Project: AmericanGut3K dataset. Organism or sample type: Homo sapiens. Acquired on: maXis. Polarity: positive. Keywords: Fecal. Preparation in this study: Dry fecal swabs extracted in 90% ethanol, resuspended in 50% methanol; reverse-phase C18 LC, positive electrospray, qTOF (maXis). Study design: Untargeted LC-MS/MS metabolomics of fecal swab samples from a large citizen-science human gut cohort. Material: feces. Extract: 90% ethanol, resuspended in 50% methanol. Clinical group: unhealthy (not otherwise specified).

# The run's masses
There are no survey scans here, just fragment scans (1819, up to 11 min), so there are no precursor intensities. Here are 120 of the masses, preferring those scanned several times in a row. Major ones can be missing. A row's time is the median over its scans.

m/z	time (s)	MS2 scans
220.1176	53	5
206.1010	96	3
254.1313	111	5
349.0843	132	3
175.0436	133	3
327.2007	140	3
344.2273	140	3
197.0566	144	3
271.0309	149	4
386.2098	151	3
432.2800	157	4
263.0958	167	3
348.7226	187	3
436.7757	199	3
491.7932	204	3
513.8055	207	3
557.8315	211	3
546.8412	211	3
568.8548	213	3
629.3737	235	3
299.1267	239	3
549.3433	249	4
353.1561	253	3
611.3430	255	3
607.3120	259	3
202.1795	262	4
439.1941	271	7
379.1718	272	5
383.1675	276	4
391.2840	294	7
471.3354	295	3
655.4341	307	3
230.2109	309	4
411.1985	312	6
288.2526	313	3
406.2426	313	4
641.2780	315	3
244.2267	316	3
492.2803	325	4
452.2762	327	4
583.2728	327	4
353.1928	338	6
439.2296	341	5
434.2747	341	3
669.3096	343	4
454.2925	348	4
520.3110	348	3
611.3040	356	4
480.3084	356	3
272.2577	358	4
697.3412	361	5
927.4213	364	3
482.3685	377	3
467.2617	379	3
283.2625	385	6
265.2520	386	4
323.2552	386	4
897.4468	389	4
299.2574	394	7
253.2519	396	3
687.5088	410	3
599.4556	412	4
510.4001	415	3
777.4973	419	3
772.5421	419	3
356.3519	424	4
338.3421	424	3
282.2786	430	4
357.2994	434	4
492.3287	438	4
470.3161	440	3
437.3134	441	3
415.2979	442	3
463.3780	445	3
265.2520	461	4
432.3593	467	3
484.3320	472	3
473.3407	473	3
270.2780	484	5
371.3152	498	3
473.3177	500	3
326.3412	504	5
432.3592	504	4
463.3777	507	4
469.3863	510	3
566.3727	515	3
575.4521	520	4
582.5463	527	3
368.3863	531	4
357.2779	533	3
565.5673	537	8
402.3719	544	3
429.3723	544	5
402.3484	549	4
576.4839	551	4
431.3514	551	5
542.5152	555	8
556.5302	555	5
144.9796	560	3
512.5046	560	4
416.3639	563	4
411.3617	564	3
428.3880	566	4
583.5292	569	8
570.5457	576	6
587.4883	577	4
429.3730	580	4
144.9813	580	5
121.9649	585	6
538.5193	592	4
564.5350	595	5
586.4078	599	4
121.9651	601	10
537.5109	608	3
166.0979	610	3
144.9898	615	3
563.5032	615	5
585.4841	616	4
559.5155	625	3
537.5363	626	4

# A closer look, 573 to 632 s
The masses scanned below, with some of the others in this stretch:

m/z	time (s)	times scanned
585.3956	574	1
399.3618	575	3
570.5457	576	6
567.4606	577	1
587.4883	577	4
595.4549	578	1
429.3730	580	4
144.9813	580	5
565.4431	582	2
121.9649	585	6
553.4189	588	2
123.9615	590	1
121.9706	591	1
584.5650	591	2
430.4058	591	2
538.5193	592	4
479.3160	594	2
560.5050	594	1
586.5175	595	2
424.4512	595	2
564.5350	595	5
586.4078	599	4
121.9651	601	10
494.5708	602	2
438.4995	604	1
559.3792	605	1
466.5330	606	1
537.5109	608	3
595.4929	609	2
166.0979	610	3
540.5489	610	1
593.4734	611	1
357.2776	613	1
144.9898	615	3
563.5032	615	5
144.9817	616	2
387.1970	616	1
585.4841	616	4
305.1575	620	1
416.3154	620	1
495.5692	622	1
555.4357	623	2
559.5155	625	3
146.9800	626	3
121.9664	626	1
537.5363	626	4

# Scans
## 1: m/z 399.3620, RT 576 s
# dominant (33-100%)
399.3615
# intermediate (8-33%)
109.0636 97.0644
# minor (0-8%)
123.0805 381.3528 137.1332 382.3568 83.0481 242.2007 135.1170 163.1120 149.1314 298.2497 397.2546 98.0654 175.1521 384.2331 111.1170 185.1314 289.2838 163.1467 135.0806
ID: Composition C28H47O+; not identified further. Confidence 0.99. Class: Steroids and steroid derivatives.
Peaks: 399.3615 = C28H47O+ precursor; 382.3568 = C28H46+•; 242.2007 = C18H26+•; 185.1314 = C14H17+; 163.1467 = C12H19+; 163.1120 = C11H15O+; 149.1314 = C11H17+; 135.1170 = C10H15+; 135.0806 = C9H11O+; 123.0805 = C8H11O+; 111.1170 = C8H15+; 109.0636 = C7H9O+; 97.0644 = C6H9O+; 83.0481 = C5H7O+

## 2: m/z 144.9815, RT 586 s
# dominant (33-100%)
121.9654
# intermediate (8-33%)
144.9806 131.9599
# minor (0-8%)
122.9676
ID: Best ion formula, uncertain: C2H7ClO3P+. This scan alone may not settle the call. Some main peaks are unassigned, so the spectrum may be mixed.

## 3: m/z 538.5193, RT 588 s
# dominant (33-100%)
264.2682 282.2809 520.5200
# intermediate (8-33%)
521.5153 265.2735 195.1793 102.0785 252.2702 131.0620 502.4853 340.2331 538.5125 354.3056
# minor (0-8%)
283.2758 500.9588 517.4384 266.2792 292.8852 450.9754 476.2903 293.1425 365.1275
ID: A weak lead: Cer 34:1;O2, C34H67NO3, [M+H]+.

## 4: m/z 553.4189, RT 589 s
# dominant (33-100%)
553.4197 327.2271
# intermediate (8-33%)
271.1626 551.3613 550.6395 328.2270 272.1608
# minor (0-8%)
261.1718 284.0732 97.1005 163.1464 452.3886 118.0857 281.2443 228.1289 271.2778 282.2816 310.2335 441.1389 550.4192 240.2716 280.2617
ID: Fragments with one fitting formula: 118.0857 C5H12NO2+, 97.1005 C7H13+.

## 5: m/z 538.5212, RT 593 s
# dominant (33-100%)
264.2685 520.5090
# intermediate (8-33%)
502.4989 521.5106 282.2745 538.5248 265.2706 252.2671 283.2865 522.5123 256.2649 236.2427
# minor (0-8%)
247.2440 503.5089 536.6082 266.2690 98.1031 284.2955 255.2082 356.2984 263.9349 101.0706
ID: Ion C34H68NO3+, likely [M+H]+ of C34H67NO3; structure open. This scan alone may not settle the call. Confidence 0.81.
Peaks: 520.5090 = C34H66NO2+ loss of H2O; 502.4989 = C34H64NO+ loss of 2 H2O; 264.2685 = C18H34N+; 252.2671 = C17H34N+

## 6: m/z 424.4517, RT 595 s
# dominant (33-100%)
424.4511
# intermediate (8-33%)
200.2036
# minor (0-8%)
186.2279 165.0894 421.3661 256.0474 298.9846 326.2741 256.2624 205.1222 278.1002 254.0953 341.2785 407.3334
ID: Best ion formula, uncertain: C28H58NO+. This scan alone may not settle the call.

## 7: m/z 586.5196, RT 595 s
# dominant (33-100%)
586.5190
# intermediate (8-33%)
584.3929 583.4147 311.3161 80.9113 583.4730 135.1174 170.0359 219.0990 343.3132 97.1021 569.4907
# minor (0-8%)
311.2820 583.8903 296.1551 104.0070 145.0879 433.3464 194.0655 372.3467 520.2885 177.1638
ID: Best ion formula, uncertain: C38H68NO3+. This scan alone may not settle the call.

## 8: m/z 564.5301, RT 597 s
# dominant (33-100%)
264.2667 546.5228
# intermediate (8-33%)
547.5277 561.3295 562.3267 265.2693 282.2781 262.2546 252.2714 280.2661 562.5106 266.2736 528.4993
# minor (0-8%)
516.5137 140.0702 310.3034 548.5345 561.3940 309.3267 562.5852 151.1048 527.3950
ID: Ion C36H70NO3+, likely [M+H]+ of C36H69NO3; structure open. Confidence 0.95. Class: Sphingolipids.
Peaks: 546.5228 = C36H68NO2+ loss of H2O; 516.5137 = C35H66NO+ loss of CH4O2; 282.2781 = C18H36NO+; 264.2667 = C18H34N+; 140.0702 = C7H10NO2+

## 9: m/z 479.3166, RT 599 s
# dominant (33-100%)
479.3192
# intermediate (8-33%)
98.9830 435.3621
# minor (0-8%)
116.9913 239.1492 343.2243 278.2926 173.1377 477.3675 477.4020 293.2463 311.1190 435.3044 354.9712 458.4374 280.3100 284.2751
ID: Best ion formula, uncertain: C28H47O4S+. This scan alone may not settle the call.

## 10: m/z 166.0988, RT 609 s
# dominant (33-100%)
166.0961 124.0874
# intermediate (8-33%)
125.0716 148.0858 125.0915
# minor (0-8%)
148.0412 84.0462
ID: Mass differences fit C2H2O to 124.0874.

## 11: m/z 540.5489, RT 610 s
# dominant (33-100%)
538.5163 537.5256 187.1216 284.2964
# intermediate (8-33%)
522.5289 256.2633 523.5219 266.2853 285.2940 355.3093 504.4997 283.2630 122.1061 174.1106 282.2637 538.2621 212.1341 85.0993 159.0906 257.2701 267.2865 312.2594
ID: Mass differences fit NH3 to 523.5219. Fragments with one fitting formula: 159.0906 C10H11N2+.

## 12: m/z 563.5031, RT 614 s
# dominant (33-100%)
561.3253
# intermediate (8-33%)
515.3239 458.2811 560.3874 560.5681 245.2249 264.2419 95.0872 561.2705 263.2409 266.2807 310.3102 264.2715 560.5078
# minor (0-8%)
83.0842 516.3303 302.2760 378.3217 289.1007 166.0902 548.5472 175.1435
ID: Best ion formula, uncertain: C36H67O4+. Some main peaks are unassigned, so the spectrum may be mixed.

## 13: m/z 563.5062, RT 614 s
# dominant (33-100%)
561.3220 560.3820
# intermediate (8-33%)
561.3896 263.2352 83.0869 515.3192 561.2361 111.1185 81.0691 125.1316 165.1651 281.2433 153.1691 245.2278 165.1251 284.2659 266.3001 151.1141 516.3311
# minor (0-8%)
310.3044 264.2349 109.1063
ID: Fragments with one fitting formula: 125.1316 C9H17+, 81.0691 C6H9+.

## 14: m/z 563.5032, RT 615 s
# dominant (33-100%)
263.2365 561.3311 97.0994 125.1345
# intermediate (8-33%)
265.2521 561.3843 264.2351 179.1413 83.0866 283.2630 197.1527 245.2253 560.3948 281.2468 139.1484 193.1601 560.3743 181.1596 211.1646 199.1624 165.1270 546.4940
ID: Composition C36H67O4+; not identified further. This scan alone may not settle the call.

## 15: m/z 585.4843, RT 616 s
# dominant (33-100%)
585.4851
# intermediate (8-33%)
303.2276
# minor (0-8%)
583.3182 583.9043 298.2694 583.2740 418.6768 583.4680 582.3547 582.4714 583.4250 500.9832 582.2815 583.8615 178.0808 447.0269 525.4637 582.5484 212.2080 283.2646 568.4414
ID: Composition C36H66NaO4+; not identified further. This ion alone may not settle the call.

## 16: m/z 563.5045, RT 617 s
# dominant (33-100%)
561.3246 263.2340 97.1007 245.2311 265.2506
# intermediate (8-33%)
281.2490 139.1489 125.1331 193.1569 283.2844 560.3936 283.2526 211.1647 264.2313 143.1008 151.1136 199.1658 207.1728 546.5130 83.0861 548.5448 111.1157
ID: Composition C36H67O4+; not identified further. This scan alone may not settle the call. Some main peaks are unassigned, so the spectrum may be mixed.

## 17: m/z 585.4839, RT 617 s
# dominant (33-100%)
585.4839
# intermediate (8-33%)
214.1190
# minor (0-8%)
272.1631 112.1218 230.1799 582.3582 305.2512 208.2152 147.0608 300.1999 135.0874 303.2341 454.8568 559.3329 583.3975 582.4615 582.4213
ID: Composition C36H66NaO4+; not identified further. This ion alone may not settle the call.

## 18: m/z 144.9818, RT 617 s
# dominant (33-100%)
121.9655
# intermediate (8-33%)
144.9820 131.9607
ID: Reads as inorganic or metal-containing ion. Confidence 0.80.

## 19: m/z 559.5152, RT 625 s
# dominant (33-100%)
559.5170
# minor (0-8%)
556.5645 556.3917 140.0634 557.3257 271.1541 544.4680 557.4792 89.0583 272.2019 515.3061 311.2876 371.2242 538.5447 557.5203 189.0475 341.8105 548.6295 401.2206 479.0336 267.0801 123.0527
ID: Best ion formula, uncertain: C34H68N2NaO2+. This ion alone may not settle the call.

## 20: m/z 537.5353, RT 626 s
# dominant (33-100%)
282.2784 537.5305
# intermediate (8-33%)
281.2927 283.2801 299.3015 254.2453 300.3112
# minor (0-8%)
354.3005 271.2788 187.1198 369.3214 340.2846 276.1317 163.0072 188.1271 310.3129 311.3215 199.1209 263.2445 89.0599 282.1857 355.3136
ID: Ion C34H69N2O2+, likely [M+H]+ of C34H68N2O2; structure open. This scan alone may not settle the call. Confidence 0.92.
Peaks: 537.5305 = C34H69N2O2+ precursor; 282.2784 = C18H36NO+; 281.2927 = C18H37N2+
Candidates for C34H68N2O2 [M+H]+, with the chance of each: N-[2-(hexadecanoylamino)ethyl]hexadecanamide, CCCCCCCCCCCCCCCC(=O)NCCNC(=O)CCCCCCCCCCCCCCC (0.45); something else (0.55)

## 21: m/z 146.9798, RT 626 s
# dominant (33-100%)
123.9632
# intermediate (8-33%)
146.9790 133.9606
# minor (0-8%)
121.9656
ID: Reads as inorganic or metal-containing ion. Confidence 0.80.

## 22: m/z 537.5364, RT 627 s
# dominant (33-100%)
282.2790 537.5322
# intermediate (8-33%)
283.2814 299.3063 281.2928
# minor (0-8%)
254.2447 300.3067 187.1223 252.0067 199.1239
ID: Ion C34H69N2O2+, likely [M+H]+ of C34H68N2O2; structure open. This scan alone may not settle the call. Confidence 0.93.
Peaks: 537.5322 = C34H69N2O2+ precursor; 282.2790 = C18H36NO+; 281.2928 = C18H37N2+
Candidates for C34H68N2O2 [M+H]+, with the chance of each: N-[2-(hexadecanoylamino)ethyl]hexadecanamide, CCCCCCCCCCCCCCCC(=O)NCCNC(=O)CCCCCCCCCCCCCCC (0.45); something else (0.55)

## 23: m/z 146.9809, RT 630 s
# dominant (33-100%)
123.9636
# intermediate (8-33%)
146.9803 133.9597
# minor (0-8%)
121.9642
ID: Reads as inorganic or metal-containing ion. Confidence 0.80.

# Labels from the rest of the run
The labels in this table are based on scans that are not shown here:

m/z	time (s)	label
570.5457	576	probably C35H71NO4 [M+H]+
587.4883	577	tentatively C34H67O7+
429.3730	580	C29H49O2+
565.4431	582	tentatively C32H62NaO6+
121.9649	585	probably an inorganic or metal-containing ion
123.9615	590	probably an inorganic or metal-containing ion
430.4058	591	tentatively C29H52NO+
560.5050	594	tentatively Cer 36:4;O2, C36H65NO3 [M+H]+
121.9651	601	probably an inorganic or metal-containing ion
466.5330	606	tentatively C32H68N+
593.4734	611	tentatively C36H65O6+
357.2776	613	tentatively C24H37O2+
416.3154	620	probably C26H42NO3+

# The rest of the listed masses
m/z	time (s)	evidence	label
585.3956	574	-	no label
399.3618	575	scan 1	C28H47O+
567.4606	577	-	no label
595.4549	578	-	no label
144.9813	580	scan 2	tentatively C2H7ClO3P+ (the spectrum may be mixed)
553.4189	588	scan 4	no label
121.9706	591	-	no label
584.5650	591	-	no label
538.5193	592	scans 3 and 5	tentatively Cer 34:1;O2, C34H67NO3 [M+H]+
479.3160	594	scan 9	tentatively C28H47O4S+
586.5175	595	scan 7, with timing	tentatively C38H68NO3+, though it may just be [M+Na]+ of the molecule that gives 564.5350 (C36H69NO3)
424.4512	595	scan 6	tentatively C28H58NO+
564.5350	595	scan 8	probably C36H69NO3 [M+H]+
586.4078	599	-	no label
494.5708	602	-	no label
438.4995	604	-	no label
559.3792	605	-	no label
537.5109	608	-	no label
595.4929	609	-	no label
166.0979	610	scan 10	no label
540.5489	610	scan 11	no label
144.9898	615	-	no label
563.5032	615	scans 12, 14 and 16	tentatively C36H67O4+ (the spectrum may be mixed)
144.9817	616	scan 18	probably an inorganic or metal-containing ion
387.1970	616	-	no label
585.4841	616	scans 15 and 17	probably C36H66NaO4+
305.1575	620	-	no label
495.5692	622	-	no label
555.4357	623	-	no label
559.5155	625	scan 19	tentatively C34H68N2NaO2+
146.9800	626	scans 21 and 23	probably an inorganic or metal-containing ion
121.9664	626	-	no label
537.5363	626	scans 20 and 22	probably C34H68N2O2 [M+H]+